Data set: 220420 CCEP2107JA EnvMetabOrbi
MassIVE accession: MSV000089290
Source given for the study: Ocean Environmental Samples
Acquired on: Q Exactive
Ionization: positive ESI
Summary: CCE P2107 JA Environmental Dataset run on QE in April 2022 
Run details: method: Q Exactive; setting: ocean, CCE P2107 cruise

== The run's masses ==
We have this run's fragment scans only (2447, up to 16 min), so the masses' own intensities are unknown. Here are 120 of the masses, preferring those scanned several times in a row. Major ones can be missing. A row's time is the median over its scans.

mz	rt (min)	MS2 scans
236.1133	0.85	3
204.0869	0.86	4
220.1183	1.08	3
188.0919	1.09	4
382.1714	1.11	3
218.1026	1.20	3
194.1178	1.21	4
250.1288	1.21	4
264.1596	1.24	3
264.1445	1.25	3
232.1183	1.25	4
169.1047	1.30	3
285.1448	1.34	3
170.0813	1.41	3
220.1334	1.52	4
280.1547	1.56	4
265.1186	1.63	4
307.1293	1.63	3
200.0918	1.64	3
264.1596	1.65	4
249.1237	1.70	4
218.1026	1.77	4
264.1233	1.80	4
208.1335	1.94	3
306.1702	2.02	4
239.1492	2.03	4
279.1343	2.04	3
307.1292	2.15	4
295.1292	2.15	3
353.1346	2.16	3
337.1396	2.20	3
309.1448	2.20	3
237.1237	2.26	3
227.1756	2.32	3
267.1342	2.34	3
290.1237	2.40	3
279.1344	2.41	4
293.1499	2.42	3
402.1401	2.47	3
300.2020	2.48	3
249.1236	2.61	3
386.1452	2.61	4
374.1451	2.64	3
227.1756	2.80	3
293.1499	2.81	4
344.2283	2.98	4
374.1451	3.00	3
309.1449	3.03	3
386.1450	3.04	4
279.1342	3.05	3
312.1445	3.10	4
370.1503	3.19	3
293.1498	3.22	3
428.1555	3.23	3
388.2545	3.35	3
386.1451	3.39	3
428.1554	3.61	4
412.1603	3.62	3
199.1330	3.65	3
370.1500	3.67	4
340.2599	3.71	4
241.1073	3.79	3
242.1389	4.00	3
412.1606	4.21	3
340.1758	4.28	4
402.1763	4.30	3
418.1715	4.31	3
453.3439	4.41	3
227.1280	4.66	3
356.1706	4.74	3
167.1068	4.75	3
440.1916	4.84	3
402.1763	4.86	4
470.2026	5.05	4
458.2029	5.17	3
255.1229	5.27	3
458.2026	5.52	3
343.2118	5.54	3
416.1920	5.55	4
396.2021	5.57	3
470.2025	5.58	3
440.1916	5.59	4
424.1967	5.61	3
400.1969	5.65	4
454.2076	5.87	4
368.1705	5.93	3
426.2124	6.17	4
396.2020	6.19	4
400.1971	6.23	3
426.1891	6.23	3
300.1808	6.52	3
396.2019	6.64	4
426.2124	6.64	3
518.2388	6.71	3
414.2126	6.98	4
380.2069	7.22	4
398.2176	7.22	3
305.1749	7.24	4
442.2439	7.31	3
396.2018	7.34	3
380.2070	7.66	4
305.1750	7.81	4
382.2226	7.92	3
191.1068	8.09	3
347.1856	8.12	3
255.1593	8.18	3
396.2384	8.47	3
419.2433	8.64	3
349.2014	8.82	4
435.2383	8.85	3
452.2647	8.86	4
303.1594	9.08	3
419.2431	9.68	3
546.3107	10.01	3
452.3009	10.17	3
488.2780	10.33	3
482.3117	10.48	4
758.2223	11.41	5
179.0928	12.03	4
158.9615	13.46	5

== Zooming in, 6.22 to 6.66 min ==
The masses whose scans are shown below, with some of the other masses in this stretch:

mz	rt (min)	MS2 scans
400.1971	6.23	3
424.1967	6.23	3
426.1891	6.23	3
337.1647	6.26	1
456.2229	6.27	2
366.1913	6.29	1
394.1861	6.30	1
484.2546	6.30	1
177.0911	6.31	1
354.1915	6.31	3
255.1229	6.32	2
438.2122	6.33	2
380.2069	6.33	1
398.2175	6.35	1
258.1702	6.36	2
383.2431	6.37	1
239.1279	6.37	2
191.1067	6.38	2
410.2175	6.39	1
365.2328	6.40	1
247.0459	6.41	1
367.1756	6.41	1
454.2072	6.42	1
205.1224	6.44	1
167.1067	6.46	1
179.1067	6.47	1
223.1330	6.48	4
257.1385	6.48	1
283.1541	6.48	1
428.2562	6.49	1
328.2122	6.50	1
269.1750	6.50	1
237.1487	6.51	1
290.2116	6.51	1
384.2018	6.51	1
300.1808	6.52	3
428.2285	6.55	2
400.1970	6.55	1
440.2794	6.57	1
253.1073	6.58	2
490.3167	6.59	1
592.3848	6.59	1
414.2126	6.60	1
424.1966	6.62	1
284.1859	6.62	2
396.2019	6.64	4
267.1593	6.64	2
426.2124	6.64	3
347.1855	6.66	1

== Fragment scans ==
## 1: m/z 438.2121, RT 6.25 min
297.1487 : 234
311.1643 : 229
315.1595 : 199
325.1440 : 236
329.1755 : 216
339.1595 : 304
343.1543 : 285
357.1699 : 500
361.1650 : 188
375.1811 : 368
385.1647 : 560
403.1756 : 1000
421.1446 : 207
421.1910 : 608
C22H32NO8+; most likely C22H28O8 as [M+NH4]+. No structure assigned.

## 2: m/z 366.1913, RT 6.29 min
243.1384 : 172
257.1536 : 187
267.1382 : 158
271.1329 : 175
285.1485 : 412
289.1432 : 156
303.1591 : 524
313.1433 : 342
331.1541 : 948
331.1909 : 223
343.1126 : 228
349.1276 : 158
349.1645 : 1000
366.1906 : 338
C19H28NO6+; most likely C19H24O6 as [M+NH4]+. No structure assigned.

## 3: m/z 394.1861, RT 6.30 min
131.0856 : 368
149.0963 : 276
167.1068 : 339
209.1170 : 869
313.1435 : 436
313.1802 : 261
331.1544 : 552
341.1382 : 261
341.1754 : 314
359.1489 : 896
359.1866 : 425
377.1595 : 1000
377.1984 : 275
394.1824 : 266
Ion formula C20H28NO7+; adduct and structure open.

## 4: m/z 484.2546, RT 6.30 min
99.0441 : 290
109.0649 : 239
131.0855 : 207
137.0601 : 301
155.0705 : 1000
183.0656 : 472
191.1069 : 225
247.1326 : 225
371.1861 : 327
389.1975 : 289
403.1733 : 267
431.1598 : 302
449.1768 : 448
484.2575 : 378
Best ion formula, uncertain: C24H38NO9+. This spectrum alone may not be enough to confirm it.

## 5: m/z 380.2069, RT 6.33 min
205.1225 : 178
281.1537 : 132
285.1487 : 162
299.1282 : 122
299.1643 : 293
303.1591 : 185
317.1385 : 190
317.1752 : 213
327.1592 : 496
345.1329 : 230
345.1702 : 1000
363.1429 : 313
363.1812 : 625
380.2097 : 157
C20H30NO6+; most likely C20H26O6 as [M+NH4]+. No structure assigned.

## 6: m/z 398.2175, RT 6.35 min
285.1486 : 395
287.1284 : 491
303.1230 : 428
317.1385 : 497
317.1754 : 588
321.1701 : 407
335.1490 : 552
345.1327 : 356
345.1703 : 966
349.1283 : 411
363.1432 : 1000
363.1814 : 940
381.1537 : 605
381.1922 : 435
C20H32NO7+; most likely C20H28O7 as [M+NH4]+. No structure assigned.

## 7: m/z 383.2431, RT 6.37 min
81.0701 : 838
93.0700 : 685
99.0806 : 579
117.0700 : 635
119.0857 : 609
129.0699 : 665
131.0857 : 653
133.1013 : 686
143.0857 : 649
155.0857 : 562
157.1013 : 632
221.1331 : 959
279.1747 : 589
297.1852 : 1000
C21H35O6+; most likely C21H34O6 as [M+H]+. No structure assigned.
Ranked candidates for C21H34O6 [M+H]+:
  COC(=O)CCCC=CCC1C(O)CC(O)C1C=CC(O)CCCC(C)=O: 10%
  not listed: 90%

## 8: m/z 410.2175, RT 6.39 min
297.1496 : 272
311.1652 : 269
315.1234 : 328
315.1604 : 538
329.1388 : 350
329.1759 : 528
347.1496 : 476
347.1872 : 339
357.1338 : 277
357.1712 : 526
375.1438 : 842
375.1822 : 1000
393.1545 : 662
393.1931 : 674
Ion formula C21H32NO7+; adduct and structure open.

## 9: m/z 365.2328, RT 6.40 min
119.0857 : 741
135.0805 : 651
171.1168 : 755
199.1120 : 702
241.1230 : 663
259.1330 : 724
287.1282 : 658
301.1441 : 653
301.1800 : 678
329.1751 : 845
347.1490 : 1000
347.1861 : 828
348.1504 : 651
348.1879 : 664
C21H33O5+; most likely C21H32O5 as [M+H]+. No structure assigned.

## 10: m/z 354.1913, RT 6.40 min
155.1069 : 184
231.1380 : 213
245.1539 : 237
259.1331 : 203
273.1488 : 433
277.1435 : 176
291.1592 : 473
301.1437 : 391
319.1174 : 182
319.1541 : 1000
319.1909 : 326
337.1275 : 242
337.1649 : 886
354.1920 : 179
C18H28NO6+; most likely C18H24O6 as [M+NH4]+. No structure assigned.

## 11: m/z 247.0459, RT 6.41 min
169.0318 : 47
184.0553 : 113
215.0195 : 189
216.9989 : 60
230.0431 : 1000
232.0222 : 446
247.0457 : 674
C10H15O3S2+; most likely C10H14O3S2 as [M+H]+. No structure assigned. Likely class: Benzene and substituted derivatives.
Ranked candidates for C10H14O3S2 [M+H]+:
  COc1cc([S+](C)[O-])c(OC)cc1SC (in silico): 22%
  not listed: 78%

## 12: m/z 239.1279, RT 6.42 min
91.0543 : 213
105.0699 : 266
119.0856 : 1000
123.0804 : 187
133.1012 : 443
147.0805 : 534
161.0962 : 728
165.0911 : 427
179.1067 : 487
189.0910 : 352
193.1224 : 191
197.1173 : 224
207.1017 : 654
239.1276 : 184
Ion formula C13H19O4+; adduct and structure open.

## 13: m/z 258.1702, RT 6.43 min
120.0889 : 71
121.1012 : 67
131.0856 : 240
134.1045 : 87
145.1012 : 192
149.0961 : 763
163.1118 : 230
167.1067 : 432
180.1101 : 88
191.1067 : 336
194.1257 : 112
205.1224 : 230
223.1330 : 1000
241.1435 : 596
Ion formula C13H24NO4+; adduct and structure open.

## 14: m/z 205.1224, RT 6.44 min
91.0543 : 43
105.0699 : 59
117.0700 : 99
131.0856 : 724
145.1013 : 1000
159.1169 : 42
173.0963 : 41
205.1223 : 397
Ion formula C13H17O2+; adduct and structure open.

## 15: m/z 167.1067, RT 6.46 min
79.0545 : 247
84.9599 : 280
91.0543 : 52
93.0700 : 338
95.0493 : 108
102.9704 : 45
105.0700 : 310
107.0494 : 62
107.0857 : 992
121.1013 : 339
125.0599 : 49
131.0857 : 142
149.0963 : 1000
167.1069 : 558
Ion formula C10H15O2+; adduct and structure open.

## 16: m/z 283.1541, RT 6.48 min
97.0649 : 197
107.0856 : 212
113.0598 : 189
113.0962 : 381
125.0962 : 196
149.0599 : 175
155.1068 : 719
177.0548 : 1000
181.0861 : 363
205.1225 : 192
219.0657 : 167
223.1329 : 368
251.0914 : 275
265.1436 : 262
C15H23O5+; most likely C15H22O5 as [M+H]+. No structure assigned.

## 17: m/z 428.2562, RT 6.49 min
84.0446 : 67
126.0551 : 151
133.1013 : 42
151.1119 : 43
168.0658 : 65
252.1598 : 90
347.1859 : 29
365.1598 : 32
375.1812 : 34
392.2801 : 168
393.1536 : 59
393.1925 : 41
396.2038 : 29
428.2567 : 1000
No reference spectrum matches. Formula: undetermined. Mass differences fit HCl to 392.2801. Fragments with one fitting formula: 168.0658 C8H10NO3+, 151.1119 C10H15O+, 126.0551 C6H8NO2+, 84.0446 C4H6NO+.

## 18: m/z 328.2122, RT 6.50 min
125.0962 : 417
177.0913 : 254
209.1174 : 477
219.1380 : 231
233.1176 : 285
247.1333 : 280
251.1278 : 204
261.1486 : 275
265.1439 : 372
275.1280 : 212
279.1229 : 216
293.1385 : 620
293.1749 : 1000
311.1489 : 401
C17H30NO5+; most likely C17H26O5 as [M+NH4]+. No structure assigned.

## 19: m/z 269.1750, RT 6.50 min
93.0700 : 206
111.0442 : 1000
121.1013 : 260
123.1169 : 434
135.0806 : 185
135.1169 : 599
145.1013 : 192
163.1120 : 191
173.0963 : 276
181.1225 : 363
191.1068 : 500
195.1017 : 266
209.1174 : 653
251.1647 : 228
C15H25O4+; most likely C15H24O4 as [M+H]+. No structure assigned.

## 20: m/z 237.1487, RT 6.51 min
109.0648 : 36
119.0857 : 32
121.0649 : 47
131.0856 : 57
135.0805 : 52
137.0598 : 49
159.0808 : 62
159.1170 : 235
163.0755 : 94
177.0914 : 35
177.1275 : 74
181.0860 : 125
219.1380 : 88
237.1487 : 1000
C14H21O3+; most likely C14H20O3 as [M+H]+. No structure assigned.

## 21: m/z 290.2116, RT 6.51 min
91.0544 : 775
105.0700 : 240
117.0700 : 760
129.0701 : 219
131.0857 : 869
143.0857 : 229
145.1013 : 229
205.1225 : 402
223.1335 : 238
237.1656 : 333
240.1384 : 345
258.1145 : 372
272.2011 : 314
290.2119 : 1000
Ion formula C18H28NO2+; adduct and structure open.

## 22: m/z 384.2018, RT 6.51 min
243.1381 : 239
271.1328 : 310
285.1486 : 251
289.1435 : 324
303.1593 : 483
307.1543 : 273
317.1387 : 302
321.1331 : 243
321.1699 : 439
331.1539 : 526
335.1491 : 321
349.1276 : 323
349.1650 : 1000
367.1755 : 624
C19H30NO7+; most likely C19H26O7 as [M+NH4]+. No structure assigned.

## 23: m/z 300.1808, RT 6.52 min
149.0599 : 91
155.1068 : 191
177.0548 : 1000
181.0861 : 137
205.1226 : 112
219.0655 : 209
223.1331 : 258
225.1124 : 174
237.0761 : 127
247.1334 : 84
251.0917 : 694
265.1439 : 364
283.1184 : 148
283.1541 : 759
Elutes with scan 16, and together they fit one molecule, C15H22O5, as [M+H]+ there and [M+NH4]+ here. That would make the ion C15H26NO5+.

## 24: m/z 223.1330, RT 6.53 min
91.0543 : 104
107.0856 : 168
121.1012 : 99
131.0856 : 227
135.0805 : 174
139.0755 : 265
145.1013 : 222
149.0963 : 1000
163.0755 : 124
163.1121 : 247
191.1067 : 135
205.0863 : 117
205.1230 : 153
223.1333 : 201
Ion formula C13H19O3+; adduct and structure open.

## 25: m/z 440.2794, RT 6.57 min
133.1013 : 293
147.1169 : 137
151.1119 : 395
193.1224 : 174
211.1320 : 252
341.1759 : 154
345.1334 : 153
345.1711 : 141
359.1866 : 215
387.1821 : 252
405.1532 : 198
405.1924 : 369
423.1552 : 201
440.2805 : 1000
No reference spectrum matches. Formula: undetermined. Fragments with one fitting formula: 151.1119 C10H15O+, 147.1169 C11H15+.

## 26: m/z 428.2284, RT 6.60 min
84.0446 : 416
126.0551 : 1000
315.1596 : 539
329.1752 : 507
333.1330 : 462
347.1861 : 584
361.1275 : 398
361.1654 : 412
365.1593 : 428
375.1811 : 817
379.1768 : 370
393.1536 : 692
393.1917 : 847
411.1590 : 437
Best ion formula, uncertain: C21H34NO8+.

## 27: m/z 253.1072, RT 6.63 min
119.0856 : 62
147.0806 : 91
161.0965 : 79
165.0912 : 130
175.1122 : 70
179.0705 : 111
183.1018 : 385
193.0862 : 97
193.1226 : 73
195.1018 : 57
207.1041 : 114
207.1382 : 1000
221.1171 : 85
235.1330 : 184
Ion formula C13H17O5+; adduct and structure open. Some main peaks are unassigned, so the spectrum may be mixed.

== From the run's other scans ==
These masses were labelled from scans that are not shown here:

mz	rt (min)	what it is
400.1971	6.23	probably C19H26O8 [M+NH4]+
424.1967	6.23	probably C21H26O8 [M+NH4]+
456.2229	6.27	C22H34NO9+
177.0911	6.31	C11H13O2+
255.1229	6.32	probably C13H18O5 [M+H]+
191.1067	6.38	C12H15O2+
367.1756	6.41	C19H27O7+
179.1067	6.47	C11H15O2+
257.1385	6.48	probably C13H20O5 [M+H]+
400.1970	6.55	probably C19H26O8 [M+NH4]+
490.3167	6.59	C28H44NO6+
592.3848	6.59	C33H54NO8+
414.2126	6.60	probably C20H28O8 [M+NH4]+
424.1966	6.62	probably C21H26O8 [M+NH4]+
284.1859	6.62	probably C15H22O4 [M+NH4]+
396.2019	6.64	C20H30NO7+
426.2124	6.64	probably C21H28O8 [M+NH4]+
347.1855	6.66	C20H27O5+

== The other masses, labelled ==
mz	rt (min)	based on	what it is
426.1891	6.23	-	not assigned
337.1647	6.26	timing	probably [M+H]+ of the molecule that gives 354.1915 (C18H24O6)
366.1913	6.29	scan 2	probably C19H24O6 [M+NH4]+
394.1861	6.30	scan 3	C20H28NO7+
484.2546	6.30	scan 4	tentatively C24H38NO9+
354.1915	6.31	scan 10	probably C18H24O6 [M+NH4]+
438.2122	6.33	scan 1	probably C22H28O8 [M+NH4]+
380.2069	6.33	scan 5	probably C20H26O6 [M+NH4]+
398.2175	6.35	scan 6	probably C20H28O7 [M+NH4]+
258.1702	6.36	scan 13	C13H24NO4+
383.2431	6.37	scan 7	probably C21H34O6 [M+H]+
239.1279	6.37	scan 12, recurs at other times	C13H19O4+ (perhaps background, or a peak's tail)
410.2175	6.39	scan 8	C21H32NO7+
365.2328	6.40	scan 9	probably C21H32O5 [M+H]+
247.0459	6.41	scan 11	probably C10H14O3S2 [M+H]+
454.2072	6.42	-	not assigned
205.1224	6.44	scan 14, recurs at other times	C13H17O2+ (perhaps background, or a peak's tail)
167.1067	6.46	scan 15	C10H15O2+
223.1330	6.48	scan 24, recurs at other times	C13H19O3+ (perhaps background, or a peak's tail)
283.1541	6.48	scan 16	probably C15H22O5 [M+H]+
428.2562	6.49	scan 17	not assigned
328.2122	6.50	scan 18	probably C17H26O5 [M+NH4]+
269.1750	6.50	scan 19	probably C15H24O4 [M+H]+
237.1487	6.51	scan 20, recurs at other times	probably C14H20O3 [M+H]+ (perhaps background, or a peak's tail)
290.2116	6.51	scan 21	C18H28NO2+
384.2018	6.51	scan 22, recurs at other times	probably C19H26O7 [M+NH4]+ (perhaps background, or a peak's tail)
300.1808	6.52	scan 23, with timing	probably [M+NH4]+ of the molecule that gives 283.1541 (C15H22O5)
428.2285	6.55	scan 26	tentatively C21H34NO8+
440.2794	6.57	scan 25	not assigned
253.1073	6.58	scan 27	probably C13H17O5+ (the spectrum may be mixed)
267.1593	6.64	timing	probably [M+H]+ of the molecule that gives 284.1859 (C15H22O4)

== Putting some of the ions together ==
- At 6.31 min, 2 masses probably come from one molecule, C18H24O6: 354.1915 [M+NH4]+ and 337.1647 [M+H]+.
- At 6.48 min, 2 masses probably come from one molecule, C15H22O5: 283.1541 [M+H]+ and 300.1808 [M+NH4]+.
- At 6.62 min, 2 masses probably come from one molecule, C15H22O4: 284.1859 [M+NH4]+ and 267.1593 [M+H]+.